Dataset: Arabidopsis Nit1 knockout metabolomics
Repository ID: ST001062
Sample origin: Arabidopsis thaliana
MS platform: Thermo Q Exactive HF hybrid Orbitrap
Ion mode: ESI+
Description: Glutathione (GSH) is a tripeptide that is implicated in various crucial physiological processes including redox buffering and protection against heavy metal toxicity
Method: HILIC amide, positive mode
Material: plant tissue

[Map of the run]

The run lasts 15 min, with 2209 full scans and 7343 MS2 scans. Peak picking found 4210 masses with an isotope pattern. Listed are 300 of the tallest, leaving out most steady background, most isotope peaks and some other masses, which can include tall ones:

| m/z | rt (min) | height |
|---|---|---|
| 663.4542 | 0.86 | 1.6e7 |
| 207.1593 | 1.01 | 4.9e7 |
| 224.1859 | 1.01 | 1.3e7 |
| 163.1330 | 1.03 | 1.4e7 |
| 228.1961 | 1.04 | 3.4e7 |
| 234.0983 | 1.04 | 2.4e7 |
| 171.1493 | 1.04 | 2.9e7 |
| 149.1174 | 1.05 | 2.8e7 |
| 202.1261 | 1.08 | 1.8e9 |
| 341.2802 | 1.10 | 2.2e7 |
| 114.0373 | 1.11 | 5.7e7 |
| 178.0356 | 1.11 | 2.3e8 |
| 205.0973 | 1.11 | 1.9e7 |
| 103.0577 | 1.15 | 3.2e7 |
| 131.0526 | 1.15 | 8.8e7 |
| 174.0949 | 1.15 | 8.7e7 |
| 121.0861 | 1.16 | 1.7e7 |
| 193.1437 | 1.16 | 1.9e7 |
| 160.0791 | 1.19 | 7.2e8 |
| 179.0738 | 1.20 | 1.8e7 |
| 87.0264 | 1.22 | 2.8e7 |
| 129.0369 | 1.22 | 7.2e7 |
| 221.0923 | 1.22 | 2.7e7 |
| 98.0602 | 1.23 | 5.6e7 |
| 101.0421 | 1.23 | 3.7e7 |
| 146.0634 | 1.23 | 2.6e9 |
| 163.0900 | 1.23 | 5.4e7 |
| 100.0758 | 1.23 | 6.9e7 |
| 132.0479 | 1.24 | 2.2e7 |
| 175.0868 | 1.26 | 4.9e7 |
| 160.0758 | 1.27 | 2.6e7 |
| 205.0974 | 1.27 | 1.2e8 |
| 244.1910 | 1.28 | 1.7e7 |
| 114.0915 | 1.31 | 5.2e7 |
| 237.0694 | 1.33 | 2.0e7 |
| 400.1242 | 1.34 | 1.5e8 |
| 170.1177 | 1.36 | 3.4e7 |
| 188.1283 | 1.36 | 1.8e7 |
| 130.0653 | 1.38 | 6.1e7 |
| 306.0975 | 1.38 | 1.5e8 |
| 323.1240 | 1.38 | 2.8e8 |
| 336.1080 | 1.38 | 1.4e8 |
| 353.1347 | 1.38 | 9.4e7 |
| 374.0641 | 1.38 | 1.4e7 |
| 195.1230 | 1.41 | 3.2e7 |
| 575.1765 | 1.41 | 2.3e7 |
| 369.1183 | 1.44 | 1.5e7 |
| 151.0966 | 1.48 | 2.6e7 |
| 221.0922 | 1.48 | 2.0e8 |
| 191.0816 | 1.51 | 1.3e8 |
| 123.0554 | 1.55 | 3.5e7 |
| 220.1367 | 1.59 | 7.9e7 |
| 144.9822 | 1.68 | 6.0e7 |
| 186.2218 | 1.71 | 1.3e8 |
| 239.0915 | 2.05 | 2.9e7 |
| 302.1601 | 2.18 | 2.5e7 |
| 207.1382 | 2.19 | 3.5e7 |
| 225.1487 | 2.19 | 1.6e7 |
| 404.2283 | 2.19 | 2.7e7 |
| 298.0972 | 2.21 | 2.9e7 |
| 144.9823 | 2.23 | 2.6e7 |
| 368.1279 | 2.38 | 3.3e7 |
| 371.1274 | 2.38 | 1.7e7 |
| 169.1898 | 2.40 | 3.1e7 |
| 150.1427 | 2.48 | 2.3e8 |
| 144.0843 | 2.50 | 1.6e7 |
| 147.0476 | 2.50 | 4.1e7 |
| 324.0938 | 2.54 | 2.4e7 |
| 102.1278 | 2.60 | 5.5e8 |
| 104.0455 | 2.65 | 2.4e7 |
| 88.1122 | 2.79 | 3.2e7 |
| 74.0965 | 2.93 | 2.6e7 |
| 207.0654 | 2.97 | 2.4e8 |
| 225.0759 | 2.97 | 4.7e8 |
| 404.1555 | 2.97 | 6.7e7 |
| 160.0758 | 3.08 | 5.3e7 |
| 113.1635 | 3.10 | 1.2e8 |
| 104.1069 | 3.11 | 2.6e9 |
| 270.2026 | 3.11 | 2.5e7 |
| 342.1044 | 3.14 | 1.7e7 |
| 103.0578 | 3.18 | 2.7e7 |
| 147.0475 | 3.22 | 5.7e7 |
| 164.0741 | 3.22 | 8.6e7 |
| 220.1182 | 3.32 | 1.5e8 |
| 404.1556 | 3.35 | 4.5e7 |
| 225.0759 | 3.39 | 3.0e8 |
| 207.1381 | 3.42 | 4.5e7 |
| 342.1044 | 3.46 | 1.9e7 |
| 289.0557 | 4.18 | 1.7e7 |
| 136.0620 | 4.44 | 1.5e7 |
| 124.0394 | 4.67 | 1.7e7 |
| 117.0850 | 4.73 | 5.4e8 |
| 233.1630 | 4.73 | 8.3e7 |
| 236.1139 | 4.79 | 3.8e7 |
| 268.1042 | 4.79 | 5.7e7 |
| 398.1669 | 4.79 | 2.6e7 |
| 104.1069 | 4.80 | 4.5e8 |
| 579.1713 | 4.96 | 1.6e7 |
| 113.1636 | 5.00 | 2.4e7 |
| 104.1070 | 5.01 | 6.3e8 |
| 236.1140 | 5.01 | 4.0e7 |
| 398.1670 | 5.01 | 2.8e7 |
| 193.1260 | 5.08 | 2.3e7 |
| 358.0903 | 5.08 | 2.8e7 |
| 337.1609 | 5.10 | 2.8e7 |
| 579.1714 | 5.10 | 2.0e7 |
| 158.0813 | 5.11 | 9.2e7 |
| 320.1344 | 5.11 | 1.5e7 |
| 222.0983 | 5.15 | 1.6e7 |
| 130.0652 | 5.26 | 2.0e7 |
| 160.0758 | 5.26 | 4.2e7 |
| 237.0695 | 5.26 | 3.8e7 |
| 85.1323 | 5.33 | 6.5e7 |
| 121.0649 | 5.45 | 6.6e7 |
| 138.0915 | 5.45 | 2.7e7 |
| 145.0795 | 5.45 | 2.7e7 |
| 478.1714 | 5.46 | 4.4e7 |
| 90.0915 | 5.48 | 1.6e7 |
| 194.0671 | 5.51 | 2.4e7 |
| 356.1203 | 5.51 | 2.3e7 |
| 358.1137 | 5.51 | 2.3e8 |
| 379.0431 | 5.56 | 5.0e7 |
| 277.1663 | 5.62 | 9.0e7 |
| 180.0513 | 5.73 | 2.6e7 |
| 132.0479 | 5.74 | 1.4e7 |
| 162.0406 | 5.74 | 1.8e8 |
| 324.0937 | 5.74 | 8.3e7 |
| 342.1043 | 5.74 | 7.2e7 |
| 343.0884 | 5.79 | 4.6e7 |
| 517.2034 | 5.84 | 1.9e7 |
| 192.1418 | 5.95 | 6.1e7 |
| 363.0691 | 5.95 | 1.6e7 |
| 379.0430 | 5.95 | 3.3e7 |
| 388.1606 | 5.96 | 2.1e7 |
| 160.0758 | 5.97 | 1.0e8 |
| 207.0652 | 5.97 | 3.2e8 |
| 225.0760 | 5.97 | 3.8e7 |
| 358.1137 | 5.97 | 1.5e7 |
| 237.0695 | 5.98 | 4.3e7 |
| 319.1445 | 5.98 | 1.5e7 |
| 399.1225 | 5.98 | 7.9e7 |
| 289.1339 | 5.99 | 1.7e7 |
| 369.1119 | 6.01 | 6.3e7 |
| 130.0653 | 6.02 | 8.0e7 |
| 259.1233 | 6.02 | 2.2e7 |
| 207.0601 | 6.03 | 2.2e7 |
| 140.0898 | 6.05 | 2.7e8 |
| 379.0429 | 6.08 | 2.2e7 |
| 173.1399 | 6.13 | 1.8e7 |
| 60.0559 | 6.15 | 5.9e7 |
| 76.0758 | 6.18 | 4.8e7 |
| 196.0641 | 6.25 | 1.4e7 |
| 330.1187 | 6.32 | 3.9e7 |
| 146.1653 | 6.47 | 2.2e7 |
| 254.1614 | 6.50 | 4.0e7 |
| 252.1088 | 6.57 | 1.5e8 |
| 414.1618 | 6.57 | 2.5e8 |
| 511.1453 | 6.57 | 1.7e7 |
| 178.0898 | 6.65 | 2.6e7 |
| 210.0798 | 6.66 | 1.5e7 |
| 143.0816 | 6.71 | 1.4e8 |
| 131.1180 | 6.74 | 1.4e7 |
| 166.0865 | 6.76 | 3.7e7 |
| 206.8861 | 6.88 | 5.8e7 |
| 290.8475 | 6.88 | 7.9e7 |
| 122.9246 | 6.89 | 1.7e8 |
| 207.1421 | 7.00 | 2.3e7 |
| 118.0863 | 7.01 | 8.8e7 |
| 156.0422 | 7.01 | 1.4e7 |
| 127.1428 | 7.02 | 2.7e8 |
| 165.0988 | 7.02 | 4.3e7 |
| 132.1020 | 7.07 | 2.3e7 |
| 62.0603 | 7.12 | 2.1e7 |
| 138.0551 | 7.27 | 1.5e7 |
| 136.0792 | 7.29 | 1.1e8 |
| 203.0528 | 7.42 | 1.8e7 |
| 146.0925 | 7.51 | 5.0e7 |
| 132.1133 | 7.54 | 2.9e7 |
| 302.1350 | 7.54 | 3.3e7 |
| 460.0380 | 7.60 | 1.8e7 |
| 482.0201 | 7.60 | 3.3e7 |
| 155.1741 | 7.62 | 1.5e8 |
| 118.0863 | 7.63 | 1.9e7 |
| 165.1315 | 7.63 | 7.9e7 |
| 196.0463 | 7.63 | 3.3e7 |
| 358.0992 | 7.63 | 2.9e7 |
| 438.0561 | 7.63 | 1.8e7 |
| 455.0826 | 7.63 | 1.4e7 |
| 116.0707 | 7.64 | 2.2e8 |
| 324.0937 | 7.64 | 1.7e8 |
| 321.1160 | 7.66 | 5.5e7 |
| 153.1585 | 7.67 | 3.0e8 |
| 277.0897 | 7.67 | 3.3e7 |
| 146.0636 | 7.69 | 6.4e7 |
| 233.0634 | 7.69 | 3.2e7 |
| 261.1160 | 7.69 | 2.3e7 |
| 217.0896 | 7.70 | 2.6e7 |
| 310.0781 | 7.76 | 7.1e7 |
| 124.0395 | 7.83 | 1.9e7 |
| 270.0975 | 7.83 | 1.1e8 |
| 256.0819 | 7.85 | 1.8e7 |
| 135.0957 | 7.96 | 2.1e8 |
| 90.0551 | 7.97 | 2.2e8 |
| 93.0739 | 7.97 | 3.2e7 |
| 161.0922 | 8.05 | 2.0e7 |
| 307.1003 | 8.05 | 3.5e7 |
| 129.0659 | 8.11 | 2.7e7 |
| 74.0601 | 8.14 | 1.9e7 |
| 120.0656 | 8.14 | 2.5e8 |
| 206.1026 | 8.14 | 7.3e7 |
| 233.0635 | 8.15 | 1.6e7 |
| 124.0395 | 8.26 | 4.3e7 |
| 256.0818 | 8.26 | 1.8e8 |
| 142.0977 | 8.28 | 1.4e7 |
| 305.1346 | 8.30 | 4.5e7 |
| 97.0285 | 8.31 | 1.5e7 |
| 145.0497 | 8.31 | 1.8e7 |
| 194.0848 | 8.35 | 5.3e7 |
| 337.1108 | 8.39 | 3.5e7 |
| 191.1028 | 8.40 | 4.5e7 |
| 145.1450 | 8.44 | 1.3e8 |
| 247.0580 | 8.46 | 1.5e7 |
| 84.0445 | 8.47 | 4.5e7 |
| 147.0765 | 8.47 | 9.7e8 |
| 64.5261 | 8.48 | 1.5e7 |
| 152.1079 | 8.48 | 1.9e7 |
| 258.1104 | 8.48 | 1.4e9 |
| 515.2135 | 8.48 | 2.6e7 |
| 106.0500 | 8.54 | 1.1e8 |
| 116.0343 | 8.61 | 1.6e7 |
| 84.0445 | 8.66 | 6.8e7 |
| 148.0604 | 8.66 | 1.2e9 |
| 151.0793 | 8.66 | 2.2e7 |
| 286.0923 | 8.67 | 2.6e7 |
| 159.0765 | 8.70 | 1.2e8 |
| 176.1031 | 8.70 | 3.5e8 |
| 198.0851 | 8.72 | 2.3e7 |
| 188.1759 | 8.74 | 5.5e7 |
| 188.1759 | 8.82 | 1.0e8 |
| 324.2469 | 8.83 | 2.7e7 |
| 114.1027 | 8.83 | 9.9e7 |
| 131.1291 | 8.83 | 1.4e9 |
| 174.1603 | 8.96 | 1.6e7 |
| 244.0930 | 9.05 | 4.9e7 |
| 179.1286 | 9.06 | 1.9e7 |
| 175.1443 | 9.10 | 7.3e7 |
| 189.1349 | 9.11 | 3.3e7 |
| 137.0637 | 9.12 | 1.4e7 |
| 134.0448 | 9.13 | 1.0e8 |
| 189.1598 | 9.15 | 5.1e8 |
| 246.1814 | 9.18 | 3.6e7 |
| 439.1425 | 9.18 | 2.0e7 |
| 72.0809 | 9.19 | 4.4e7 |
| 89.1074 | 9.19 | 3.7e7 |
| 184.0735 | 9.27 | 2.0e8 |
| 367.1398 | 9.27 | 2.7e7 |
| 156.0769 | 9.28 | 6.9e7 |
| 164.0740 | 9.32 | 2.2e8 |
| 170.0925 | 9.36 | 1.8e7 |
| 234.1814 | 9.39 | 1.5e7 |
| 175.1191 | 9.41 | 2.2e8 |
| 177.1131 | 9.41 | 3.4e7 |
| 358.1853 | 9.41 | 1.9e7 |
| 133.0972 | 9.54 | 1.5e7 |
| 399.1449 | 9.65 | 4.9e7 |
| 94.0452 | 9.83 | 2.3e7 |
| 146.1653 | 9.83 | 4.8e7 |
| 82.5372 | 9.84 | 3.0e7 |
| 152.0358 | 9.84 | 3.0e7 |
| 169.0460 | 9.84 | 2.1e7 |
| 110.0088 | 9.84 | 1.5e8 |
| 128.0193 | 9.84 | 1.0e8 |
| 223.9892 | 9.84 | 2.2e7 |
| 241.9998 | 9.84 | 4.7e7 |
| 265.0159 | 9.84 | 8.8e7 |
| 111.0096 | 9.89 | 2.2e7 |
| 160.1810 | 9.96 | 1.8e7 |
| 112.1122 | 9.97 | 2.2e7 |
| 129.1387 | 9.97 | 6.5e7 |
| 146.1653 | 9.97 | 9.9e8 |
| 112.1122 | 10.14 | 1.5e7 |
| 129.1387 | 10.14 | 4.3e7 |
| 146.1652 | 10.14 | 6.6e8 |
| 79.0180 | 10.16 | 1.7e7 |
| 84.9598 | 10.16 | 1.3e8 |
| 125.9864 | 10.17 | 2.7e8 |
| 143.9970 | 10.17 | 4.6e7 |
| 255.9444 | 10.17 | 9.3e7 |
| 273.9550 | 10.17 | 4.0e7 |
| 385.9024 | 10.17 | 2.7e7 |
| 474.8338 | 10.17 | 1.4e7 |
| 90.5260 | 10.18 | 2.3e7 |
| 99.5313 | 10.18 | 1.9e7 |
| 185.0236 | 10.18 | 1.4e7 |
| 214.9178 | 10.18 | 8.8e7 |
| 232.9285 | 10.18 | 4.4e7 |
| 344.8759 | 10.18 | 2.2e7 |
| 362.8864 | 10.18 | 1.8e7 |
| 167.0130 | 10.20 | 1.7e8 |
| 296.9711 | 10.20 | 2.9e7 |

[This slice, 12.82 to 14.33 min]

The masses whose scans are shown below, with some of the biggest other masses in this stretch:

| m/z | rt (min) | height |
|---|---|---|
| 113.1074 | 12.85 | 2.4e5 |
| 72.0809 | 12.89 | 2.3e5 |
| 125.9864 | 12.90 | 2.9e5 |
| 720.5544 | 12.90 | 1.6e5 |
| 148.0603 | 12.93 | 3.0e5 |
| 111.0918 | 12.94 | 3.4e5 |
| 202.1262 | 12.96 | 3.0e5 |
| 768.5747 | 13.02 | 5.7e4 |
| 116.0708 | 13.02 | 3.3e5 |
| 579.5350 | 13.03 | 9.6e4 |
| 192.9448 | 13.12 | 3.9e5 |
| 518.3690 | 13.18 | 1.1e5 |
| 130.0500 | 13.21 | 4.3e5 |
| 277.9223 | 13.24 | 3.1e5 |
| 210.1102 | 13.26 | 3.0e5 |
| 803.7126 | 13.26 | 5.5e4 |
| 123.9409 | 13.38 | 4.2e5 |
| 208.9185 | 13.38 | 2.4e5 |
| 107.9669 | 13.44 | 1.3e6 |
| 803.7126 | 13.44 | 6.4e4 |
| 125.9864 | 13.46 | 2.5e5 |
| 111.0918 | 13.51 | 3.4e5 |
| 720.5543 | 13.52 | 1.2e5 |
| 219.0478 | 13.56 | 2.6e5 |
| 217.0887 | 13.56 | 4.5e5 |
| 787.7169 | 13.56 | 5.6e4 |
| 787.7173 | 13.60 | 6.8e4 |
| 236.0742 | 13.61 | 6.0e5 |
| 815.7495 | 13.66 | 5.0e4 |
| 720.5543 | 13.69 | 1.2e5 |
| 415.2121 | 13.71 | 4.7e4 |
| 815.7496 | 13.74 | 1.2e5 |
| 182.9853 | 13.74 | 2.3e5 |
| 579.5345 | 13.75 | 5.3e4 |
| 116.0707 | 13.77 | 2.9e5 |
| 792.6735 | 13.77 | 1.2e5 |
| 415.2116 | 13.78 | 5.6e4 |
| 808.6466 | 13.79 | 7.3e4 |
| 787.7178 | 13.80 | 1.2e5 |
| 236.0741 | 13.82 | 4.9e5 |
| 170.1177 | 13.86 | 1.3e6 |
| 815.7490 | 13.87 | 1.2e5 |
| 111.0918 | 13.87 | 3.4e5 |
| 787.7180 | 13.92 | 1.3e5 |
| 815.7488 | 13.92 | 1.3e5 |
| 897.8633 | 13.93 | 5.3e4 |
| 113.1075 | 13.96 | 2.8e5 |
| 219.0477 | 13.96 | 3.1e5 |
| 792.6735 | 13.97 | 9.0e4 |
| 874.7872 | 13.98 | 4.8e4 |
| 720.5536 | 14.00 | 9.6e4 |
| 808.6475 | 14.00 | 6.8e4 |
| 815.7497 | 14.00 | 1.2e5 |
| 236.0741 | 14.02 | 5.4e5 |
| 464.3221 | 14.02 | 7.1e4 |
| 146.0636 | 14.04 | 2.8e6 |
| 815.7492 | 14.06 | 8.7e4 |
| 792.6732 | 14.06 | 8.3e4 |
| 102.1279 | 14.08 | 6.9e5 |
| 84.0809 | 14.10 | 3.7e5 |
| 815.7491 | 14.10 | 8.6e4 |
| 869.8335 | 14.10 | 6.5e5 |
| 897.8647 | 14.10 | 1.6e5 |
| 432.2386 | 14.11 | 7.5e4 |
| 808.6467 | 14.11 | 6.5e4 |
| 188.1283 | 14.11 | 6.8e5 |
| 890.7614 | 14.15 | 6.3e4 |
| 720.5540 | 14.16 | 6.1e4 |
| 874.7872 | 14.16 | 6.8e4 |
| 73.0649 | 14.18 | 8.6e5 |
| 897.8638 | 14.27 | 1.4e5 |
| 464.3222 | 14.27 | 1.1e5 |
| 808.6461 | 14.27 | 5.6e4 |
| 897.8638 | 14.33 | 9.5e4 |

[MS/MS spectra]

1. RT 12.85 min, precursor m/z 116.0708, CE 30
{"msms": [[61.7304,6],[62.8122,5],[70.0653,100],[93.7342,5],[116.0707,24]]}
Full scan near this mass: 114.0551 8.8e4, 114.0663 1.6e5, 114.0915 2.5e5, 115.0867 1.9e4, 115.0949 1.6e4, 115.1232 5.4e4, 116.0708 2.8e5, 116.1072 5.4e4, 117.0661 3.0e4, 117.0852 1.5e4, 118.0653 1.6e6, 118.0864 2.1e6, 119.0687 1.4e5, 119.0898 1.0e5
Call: Precursor loses CH2O2 to 70.0653. Composition C5H10NO2+; not identified further. (p = 0.98). Likely class: Carboxylic acids and derivatives. A better scan would help confirm this.
Chance of each structure for C5H9NO2 [M+H]+:
Proline, O=C(O)C1CCCN1, p=32%
something else, p=68%

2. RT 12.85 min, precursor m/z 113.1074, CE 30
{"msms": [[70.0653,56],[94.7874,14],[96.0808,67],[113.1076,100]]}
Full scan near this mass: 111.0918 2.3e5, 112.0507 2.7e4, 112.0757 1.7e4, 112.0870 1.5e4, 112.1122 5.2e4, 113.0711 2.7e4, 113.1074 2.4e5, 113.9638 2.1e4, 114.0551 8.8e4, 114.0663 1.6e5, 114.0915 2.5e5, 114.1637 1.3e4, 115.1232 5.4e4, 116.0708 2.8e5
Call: Precursor loses NH3 to 96.0808. Composition C6H13N2+; not identified further. (p = 1.00).
Chance of each structure for C6H12N2 [M+H]+:
2,4,5-trimethyl-2,3-dihydro-1H-imidazole, CC1=C(C)NC(C)N1, p=7%
5,6-dimethyl-1,2,3,6-tetrahydropyrazine, CC1=NCCNC1C, p=7%
1,2,3,6,7,8-hexahydro-1,4-diazocine, C1=NCCNCCC1, p=7%
1-[(2R)-pyrrolidin-2-yl]ethanimine, CC(=N)C1CCCN1, p=3%
something else, p=76%

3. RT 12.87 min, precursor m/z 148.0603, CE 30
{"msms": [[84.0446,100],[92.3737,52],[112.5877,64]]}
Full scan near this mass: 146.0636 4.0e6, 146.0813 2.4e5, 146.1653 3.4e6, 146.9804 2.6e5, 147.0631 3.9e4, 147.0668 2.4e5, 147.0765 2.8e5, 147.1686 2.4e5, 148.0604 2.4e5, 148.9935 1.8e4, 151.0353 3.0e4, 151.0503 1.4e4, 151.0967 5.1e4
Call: Precursor loses CH2O2 + H2O to 84.0446. Composition C5H10NO4+; not identified further. A better scan would help confirm this. Much of the strong signal is not assigned to this ion.

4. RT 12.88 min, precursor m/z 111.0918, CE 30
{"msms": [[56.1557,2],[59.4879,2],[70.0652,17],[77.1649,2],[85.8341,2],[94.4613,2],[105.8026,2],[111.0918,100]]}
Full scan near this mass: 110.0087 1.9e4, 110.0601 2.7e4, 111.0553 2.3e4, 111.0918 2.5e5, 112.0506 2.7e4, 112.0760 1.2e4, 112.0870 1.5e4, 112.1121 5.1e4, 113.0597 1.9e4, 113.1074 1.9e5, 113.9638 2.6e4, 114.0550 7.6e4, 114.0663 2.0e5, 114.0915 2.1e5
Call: Composition C6H11N2+; not identified further. A better scan would help confirm this. (p = 0.97)

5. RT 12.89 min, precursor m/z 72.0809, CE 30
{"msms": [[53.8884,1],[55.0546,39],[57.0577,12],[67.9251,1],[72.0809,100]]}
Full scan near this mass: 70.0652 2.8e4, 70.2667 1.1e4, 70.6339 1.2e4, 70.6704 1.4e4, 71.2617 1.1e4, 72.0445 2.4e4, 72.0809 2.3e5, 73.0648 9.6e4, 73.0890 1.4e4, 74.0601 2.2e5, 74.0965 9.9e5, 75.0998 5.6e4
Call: Precursor loses NH3 to 55.0546. Composition C4H10N+; not identified further. May be an in-source fragment. (p = 1.00)

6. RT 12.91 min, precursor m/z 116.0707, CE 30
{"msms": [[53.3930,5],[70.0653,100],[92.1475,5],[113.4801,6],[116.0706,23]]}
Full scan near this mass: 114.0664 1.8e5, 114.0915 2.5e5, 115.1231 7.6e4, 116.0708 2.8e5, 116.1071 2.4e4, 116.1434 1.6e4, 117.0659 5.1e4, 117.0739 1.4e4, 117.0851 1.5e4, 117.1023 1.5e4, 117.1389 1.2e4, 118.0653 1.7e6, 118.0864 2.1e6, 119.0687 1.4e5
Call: Precursor loses CH2O2 to 70.0653. C5H10NO2+; most likely C5H9NO2 as [M+H]+. No structure assigned. A better scan would help confirm this. (p = 0.73).
Chance of each structure for C5H9NO2 [M+H]+:
Proline, O=C(O)C1CCCN1, p=32%
something else, p=68%

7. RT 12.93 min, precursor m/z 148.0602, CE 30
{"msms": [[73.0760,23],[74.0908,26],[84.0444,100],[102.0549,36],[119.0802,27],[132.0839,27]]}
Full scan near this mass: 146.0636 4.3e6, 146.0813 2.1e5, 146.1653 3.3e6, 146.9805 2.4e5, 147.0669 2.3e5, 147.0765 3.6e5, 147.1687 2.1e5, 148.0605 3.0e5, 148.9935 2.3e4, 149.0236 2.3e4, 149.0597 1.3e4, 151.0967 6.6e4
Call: Precursor loses CH2O2 to 102.0549, CH2O2 + H2O to 84.0444. [M+H]+ of C5H9NO4; best candidate, uncertain: glutamic acid, NC(CCC(=O)O)C(=O)O. (p = 0.60).
Chance of each structure for C5H9NO4 [M+H]+:
glutamic acid, NC(CCC(=O)O)C(=O)O, p=60%
something else, p=40%

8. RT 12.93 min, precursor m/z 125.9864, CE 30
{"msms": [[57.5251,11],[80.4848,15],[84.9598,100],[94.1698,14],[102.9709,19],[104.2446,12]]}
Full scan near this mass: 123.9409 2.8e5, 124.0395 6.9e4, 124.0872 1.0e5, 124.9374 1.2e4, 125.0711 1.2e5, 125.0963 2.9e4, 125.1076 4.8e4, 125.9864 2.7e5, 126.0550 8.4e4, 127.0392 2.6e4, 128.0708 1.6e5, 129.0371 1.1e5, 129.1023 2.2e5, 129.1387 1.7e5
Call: Probably not a sample metabolite as such: calcium adduct ion, CaC3H4NO2+. A better scan would help confirm this. (p = 0.88)

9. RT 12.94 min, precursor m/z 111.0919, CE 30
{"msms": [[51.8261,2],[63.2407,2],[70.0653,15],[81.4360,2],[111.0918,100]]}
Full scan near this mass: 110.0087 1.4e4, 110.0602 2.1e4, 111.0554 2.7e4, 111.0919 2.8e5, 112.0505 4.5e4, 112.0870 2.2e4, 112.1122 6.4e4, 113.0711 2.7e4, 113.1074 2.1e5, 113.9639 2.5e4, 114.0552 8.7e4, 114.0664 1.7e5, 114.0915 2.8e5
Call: Composition C6H11N2+; not identified further. A better scan would help confirm this. (p = 0.97)

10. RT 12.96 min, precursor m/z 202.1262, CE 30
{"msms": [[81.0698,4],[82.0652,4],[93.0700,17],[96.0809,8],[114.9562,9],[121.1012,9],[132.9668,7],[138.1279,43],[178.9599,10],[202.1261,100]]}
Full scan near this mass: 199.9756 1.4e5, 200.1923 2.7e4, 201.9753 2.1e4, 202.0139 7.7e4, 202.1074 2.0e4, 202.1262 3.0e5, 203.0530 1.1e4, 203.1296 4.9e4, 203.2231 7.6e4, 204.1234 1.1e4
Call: [M+H]+ of C10H19NOS, probably 9-methanesulfinylnonanenitrile, C[S+]([O-])CCCCCCCCC#N. (p = 0.78).
Chance of each structure for C10H19NOS [M+H]+:
9-methanesulfinylnonanenitrile, C[S+]([O-])CCCCCCCCC#N, p=78%
something else, p=22%

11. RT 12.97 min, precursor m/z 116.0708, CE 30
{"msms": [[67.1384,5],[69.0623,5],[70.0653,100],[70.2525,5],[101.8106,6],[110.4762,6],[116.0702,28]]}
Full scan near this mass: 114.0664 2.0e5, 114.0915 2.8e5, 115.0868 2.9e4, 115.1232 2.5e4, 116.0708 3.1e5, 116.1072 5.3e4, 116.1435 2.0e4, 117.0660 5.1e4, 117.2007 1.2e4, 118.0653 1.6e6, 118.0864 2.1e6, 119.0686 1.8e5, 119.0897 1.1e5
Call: Precursor loses CH2O2 to 70.0653. Proline, O=C(O)C1CCCN1; C5H9NO2, [M+H]+. No standard was run. (p = 0.90). Likely class: Carboxylic acids and derivatives. A better scan would help confirm this.
Chance of each structure for C5H9NO2 [M+H]+:
Proline, O=C(O)C1CCCN1, p=90%
something else, p=10%

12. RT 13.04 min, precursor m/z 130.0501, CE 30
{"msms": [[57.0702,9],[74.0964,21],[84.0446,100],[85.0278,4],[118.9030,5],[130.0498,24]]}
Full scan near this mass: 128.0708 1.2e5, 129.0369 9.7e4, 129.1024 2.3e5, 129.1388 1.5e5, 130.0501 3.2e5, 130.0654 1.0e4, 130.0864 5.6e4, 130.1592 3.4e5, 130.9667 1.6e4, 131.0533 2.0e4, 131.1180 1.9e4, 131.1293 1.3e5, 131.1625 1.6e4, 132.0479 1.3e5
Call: Precursor loses CH2O2 to 84.0446. Composition C5H8NO3+; not identified further. (p = 1.00) The spectrum may be mixed.

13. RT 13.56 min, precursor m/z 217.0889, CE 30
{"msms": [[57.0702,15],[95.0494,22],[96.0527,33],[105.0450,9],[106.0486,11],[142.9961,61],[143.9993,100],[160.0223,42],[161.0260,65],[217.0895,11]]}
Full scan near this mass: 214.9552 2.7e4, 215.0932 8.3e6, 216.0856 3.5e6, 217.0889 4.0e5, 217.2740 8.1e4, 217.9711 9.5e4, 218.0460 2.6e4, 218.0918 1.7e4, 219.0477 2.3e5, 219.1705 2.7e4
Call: Probably not a sample metabolite as such: magnesium adduct ion, MgC4H16N3O4Na+. (p = 0.55)

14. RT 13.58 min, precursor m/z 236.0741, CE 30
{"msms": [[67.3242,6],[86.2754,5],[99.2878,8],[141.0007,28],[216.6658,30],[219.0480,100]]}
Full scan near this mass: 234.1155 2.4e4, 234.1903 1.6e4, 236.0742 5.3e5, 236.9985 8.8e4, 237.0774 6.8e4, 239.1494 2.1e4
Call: Precursor loses NH3 to 219.0480. Diphenylsulfone, O=S(=O)(c1ccccc1)c1ccccc1; C12H10O2S, [M+NH4]+. No standard was run. (p = 0.95). Likely class: Benzene and substituted derivatives.
Chance of each structure for C12H10O2S [M+NH4]+:
Diphenylsulfone, O=S(=O)(c1ccccc1)c1ccccc1, p=95%
something else, p=5%

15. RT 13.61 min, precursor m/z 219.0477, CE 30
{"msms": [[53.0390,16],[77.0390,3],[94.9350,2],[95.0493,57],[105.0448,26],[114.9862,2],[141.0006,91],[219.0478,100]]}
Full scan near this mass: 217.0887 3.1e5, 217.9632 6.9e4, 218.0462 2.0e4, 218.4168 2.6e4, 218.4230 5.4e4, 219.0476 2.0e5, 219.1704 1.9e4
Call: Precursor loses C6H6 to 141.0006. [M+H]+ of C12H10O2S, probably Diphenylsulfone, O=S(=O)(c1ccccc1)c1ccccc1. (p = 0.90).
Chance of each structure for C12H10O2S [M+H]+:
Diphenylsulfone, O=S(=O)(c1ccccc1)c1ccccc1, p=90%
something else, p=10%

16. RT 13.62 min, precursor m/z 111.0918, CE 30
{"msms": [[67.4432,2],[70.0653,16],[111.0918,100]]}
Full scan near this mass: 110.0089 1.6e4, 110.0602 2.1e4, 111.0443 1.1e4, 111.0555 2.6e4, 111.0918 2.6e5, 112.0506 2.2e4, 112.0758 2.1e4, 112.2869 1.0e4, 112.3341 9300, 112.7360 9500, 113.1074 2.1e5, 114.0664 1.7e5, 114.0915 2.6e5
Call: Composition C6H11N2+; not identified further. A better scan would help confirm this. (p = 0.98)

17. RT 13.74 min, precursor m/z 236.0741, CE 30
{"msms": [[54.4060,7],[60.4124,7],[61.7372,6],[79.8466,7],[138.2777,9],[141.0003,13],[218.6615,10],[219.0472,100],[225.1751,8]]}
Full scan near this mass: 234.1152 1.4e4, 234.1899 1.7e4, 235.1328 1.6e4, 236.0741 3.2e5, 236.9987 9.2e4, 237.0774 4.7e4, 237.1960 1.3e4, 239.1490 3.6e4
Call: Precursor loses NH3 to 219.0472. Composition C12H14NO2S+; not identified further. (p = 0.91)

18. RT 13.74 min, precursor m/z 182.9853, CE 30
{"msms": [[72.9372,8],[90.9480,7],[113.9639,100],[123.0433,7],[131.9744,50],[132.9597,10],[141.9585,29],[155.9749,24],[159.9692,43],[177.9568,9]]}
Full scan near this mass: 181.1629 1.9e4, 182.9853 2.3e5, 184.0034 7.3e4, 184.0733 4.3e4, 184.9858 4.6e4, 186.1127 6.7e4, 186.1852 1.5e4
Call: Likely inorganic or metal-containing ion. (p = 0.80)

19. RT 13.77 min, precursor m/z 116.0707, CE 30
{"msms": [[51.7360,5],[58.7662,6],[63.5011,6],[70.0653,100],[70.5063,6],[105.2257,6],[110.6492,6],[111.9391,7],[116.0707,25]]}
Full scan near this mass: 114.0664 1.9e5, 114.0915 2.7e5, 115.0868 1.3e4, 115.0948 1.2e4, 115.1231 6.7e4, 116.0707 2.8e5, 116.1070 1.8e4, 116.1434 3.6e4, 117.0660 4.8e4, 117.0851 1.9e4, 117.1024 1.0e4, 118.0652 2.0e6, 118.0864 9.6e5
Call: Precursor loses CH2O2 to 70.0653. C5H10NO2+; most likely C5H9NO2 as [M+H]+. No structure assigned. A better scan would help confirm this. (p = 0.73).
Chance of each structure for C5H9NO2 [M+H]+:
Proline, O=C(O)C1CCCN1, p=32%
something else, p=68%

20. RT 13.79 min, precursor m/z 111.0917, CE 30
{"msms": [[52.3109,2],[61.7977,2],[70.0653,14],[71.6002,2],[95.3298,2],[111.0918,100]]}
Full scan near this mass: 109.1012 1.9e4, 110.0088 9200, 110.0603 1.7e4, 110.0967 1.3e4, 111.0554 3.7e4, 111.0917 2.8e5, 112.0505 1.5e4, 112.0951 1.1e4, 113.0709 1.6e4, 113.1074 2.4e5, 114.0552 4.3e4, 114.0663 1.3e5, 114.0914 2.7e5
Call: Composition C6H11N2+; not identified further. A better scan would help confirm this. (p = 0.98)

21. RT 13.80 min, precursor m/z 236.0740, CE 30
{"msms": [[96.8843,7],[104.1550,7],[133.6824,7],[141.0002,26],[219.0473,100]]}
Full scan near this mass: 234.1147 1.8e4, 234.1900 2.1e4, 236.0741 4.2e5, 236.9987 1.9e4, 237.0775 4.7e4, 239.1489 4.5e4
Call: Precursor loses NH3 to 219.0473. Ion formula probably C12H14NO2S+. (p = 0.88)

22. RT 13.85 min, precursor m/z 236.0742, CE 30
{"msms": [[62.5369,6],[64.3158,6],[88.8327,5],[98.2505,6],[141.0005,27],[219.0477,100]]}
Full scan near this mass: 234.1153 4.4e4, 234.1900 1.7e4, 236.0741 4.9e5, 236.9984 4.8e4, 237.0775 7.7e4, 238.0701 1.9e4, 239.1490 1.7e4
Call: Precursor loses NH3 to 219.0477. Diphenylsulfone, O=S(=O)(c1ccccc1)c1ccccc1; C12H10O2S, [M+NH4]+. No standard was run. (p = 0.95).
Chance of each structure for C12H10O2S [M+NH4]+:
Diphenylsulfone, O=S(=O)(c1ccccc1)c1ccccc1, p=95%
something else, p=5%

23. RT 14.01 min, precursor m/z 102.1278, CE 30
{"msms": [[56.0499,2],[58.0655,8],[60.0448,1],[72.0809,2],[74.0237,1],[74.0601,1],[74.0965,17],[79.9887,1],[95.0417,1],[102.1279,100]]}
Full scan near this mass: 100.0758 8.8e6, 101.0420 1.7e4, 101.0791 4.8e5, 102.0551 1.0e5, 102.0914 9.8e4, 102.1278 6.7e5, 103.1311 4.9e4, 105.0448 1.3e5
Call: C6H16N+; most likely C6H15N as [M+H]+. No structure assigned. (p = 0.91).
Chance of each structure for C6H15N [M+H]+:
Triethylamine, CCN(CC)CC, p=45%
something else, p=55%

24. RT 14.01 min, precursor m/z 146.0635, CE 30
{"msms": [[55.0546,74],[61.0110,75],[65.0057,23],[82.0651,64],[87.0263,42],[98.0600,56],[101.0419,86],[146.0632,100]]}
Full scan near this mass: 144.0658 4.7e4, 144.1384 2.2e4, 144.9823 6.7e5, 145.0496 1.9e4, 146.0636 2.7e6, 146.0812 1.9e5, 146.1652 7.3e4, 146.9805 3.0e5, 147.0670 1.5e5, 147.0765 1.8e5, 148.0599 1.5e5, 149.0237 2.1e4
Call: Composition C6H12NOS+; not identified further. (p = 1.00)

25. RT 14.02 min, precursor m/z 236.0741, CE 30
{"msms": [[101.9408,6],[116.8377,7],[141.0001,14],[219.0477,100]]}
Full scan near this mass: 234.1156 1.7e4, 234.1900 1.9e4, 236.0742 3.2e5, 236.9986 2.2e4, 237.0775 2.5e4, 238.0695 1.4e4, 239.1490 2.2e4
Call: Composition C12H14NO2S+; not identified further. (p = 0.95)

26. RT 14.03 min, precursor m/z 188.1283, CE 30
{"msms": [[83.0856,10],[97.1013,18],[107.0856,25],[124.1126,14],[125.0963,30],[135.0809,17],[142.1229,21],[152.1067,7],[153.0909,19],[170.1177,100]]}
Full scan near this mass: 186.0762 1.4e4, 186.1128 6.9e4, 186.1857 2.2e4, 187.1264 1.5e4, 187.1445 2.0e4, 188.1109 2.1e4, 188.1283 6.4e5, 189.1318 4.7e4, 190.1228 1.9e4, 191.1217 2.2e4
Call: C9H18NO3+; most likely C9H17NO3 as [M+H]+. No structure assigned. (p = 0.98). Likely class: Fatty Acyls.
Chance of each structure for C9H17NO3 [M+H]+:
9-amino-9-oxononanoic acid, NC(=O)CCCCCCCC(=O)O, p=33%
8-amino-7-oxononanoic acid, CC(N)C(=O)CCCCCC(=O)O, p=7%
8-amino-2-methyl-8-oxooctanoic acid, CC(CCCCCC(N)=O)C(=O)O, p=5%
something else, p=55%

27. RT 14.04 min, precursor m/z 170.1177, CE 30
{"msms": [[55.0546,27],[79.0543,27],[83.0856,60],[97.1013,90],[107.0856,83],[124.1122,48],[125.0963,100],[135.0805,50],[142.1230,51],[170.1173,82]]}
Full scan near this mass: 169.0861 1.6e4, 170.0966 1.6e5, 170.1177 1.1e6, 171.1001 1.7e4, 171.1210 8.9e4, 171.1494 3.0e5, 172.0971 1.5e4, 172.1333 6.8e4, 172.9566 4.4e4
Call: Composition C9H16NO2+; not identified further. (p = 1.00)

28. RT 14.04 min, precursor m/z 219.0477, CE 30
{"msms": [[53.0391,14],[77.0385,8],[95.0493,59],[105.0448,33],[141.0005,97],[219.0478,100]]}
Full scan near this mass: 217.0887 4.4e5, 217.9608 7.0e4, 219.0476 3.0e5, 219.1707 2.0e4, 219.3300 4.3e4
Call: Neutral formula C12H10O2S ([M+H]+); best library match Diphenylsulfone, SMILES O=S(=O)(c1ccccc1)c1ccccc1.

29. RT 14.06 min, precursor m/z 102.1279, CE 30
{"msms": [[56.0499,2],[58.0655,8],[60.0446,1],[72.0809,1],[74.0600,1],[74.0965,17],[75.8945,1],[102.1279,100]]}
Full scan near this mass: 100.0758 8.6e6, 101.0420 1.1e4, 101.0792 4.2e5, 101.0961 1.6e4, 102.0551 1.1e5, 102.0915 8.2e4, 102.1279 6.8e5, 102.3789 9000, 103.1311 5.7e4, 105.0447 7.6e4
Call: C6H16N+; most likely C6H15N as [M+H]+. No structure assigned. (p = 0.92). Likely class: Organonitrogen compounds.
Chance of each structure for C6H15N [M+H]+:
Triethylamine, CCN(CC)CC, p=45%
something else, p=55%

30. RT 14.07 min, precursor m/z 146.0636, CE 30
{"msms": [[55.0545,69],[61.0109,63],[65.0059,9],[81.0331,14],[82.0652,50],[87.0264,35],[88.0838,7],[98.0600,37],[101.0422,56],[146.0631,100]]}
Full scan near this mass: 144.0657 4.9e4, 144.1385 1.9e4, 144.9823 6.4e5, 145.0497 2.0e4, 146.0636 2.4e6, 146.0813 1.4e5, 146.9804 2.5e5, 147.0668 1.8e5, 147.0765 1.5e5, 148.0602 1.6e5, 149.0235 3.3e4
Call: Composition C6H12NOS+; not identified further. (p = 1.00)

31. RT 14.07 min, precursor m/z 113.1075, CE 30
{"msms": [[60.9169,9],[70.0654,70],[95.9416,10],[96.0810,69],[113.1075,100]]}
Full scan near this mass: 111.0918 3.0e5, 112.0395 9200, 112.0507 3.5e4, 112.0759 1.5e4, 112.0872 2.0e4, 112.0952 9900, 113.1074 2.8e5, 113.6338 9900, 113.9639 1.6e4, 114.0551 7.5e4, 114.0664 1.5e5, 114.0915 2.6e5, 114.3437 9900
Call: C6H13N2+; most likely C6H12N2 as [M+H]+. No structure assigned. (p = 0.94)

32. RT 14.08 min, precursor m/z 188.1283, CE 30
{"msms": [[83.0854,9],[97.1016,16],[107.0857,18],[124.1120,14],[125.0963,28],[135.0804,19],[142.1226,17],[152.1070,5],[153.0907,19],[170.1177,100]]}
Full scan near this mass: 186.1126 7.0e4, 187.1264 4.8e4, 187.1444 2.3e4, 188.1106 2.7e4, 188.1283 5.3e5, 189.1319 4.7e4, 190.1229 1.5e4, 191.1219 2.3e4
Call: C9H18NO3+; most likely C9H17NO3 as [M+H]+. No structure assigned. (p = 0.98).
Chance of each structure for C9H17NO3 [M+H]+:
9-amino-9-oxononanoic acid, NC(=O)CCCCCCCC(=O)O, p=33%
8-amino-7-oxononanoic acid, CC(N)C(=O)CCCCCC(=O)O, p=7%
8-amino-2-methyl-8-oxooctanoic acid, CC(CCCCCC(N)=O)C(=O)O, p=5%
something else, p=55%

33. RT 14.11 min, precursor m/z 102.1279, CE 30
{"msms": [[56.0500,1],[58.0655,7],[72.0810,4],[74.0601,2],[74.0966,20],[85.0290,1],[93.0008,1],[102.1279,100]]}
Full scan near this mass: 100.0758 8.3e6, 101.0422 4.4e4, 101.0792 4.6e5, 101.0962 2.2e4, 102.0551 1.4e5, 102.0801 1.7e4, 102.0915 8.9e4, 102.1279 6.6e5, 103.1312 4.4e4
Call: C6H16N+; most likely C6H15N as [M+H]+. No structure assigned. (p = 0.92).
Chance of each structure for C6H15N [M+H]+:
Triethylamine, CCN(CC)CC, p=45%
something else, p=55%

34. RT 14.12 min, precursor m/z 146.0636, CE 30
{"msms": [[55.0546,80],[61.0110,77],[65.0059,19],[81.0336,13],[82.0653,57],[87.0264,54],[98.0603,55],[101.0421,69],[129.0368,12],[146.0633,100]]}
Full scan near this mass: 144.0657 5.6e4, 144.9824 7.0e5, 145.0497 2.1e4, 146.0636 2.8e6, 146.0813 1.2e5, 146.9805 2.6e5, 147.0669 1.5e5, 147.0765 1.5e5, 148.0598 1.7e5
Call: Composition C6H12NOS+; not identified further. (p = 1.00)

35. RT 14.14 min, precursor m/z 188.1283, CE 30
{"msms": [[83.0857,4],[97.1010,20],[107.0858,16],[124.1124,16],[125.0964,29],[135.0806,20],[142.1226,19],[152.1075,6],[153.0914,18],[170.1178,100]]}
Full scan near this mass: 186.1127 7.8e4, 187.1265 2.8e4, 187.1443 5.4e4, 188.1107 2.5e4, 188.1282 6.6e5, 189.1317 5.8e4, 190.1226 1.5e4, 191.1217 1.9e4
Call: C9H18NO3+; most likely C9H17NO3 as [M+H]+. No structure assigned. (p = 0.98).
Chance of each structure for C9H17NO3 [M+H]+:
9-amino-9-oxononanoic acid, NC(=O)CCCCCCCC(=O)O, p=33%
8-amino-7-oxononanoic acid, CC(N)C(=O)CCCCCC(=O)O, p=7%
8-amino-2-methyl-8-oxooctanoic acid, CC(CCCCCC(N)=O)C(=O)O, p=5%
something else, p=55%

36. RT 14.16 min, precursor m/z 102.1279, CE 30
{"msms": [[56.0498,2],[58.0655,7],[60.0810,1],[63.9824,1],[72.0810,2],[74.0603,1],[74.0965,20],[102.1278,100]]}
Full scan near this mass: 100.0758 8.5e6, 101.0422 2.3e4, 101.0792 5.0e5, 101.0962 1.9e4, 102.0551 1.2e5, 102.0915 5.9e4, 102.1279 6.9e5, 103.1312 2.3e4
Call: C6H16N+; most likely C6H15N as [M+H]+. No structure assigned. (p = 0.92).
Chance of each structure for C6H15N [M+H]+:
Triethylamine, CCN(CC)CC, p=45%
something else, p=55%

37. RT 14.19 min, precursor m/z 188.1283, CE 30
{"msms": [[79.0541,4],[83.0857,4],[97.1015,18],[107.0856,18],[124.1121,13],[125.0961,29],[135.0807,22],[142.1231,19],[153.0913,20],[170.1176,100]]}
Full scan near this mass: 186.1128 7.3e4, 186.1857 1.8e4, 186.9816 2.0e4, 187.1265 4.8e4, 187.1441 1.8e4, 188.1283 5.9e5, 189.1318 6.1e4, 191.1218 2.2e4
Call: C9H18NO3+; most likely C9H17NO3 as [M+H]+. No structure assigned. (p = 0.98).
Chance of each structure for C9H17NO3 [M+H]+:
9-amino-9-oxononanoic acid, NC(=O)CCCCCCCC(=O)O, p=32%
8-amino-7-oxononanoic acid, CC(N)C(=O)CCCCCC(=O)O, p=7%
8-amino-2-methyl-8-oxooctanoic acid, CC(CCCCCC(N)=O)C(=O)O, p=5%
something else, p=56%

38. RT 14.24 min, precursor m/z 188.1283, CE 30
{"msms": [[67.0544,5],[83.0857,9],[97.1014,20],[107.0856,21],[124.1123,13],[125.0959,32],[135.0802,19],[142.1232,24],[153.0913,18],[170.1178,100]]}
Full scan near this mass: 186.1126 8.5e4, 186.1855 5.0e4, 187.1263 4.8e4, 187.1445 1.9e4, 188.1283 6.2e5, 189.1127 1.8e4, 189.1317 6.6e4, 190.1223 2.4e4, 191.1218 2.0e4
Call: C9H18NO3+; most likely C9H17NO3 as [M+H]+. No structure assigned. (p = 0.97).
Chance of each structure for C9H17NO3 [M+H]+:
9-amino-9-oxononanoic acid, NC(=O)CCCCCCCC(=O)O, p=32%
8-amino-7-oxononanoic acid, CC(N)C(=O)CCCCCC(=O)O, p=7%
8-amino-2-methyl-8-oxooctanoic acid, CC(CCCCCC(N)=O)C(=O)O, p=5%
something else, p=56%

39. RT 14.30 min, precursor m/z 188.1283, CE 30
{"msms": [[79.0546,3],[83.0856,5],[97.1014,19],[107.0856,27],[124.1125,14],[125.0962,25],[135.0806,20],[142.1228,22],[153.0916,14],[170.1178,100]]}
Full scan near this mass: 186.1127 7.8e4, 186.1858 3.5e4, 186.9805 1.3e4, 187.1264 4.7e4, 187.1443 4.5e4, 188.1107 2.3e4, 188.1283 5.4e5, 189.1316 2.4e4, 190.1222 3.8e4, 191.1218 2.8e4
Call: C9H18NO3+; most likely C9H17NO3 as [M+H]+. No structure assigned. (p = 0.97). Likely class: Fatty Acyls.
Chance of each structure for C9H17NO3 [M+H]+:
9-amino-9-oxononanoic acid, NC(=O)CCCCCCCC(=O)O, p=32%
8-amino-7-oxononanoic acid, CC(N)C(=O)CCCCCC(=O)O, p=7%
8-amino-2-methyl-8-oxooctanoic acid, CC(CCCCCC(N)=O)C(=O)O, p=5%
something else, p=56%

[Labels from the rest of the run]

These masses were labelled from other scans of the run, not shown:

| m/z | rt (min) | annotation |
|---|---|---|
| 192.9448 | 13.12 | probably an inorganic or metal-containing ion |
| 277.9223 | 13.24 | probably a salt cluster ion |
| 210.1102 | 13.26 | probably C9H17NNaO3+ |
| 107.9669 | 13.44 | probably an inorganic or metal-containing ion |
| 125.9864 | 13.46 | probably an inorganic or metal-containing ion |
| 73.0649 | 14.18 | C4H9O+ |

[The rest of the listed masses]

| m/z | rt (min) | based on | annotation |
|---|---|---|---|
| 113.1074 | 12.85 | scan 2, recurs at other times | C6H13N2+ (perhaps background, or a peak's tail) |
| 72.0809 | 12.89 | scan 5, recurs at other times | C4H10N+ (perhaps background, or a peak's tail) |
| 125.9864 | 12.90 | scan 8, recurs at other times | probably a calcium adduct ion (perhaps background, or a peak's tail) |
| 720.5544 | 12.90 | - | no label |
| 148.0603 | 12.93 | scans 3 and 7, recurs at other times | tentatively glutamic acid, C5H9NO4 [M+H]+ (perhaps background, or a peak's tail) |
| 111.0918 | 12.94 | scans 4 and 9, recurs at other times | probably C6H11N2+ (perhaps background, or a peak's tail) |
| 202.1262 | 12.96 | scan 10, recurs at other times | likely 9-methanesulfinylnonanenitrile, C10H19NOS [M+H]+ (perhaps background, or a peak's tail) |
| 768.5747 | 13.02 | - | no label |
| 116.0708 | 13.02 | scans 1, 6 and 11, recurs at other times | likely Proline, C5H9NO2 [M+H]+ (perhaps background, or a peak's tail) |
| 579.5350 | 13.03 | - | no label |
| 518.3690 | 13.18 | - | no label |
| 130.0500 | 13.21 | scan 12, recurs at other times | C5H8NO3+ (the spectrum may be mixed) (perhaps background, or a peak's tail) |
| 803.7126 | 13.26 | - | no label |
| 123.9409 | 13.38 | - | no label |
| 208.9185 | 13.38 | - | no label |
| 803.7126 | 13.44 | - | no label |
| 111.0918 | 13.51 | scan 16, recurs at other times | probably C6H11N2+ (perhaps background, or a peak's tail) |
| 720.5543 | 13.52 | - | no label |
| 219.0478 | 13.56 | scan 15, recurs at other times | likely Diphenylsulfone, C12H10O2S [M+H]+, usually a lab contaminant (perhaps background, or a peak's tail) |
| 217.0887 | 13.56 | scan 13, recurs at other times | probably a magnesium adduct ion (perhaps background, or a peak's tail) |
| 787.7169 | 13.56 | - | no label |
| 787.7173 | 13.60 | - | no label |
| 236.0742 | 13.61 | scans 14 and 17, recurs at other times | Diphenylsulfone, C12H10O2S [M+NH4]+, usually a lab contaminant (perhaps background, or a peak's tail) |
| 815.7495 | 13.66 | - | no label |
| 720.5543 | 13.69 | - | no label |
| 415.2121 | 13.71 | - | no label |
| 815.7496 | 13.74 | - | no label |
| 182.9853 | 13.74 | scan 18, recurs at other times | probably an inorganic or metal-containing ion (perhaps background, or a peak's tail) |
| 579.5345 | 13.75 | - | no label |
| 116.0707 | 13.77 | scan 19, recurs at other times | probably C5H9NO2 [M+H]+ (perhaps background, or a peak's tail) |
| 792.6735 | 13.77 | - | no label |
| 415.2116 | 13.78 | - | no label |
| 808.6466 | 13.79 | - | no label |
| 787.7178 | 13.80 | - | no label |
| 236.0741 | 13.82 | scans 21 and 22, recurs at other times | Diphenylsulfone, C12H10O2S [M+NH4]+, usually a lab contaminant (perhaps background, or a peak's tail) |
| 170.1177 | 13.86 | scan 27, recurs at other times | C9H16NO2+ (perhaps background, or a peak's tail) |
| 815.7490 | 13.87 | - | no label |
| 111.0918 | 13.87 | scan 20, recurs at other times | probably C6H11N2+ (perhaps background, or a peak's tail) |
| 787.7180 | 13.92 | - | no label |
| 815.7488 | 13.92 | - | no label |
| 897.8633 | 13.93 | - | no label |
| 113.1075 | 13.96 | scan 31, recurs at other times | probably C6H12N2 [M+H]+ (perhaps background, or a peak's tail) |
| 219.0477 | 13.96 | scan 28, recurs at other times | putatively Diphenylsulfone, C12H10O2S [M+H]+, usually a lab contaminant (perhaps background, or a peak's tail) |
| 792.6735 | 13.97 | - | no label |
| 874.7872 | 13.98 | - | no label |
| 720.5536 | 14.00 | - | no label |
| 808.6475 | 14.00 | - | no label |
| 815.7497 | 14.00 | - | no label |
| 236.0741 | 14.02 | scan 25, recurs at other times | C12H14NO2S+ (perhaps background, or a peak's tail) |
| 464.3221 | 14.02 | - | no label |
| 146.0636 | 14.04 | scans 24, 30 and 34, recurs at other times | C6H12NOS+ (perhaps background, or a peak's tail) |
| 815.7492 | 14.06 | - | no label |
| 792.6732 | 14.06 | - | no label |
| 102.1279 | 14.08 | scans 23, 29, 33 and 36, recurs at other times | probably C6H15N [M+H]+ (perhaps background, or a peak's tail) |
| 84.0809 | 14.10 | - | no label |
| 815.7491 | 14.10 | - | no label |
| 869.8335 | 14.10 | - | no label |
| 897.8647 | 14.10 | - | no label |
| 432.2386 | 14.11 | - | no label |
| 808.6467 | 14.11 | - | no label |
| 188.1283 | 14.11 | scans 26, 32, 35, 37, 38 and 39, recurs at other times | probably C9H17NO3 [M+H]+ (perhaps background, or a peak's tail) |
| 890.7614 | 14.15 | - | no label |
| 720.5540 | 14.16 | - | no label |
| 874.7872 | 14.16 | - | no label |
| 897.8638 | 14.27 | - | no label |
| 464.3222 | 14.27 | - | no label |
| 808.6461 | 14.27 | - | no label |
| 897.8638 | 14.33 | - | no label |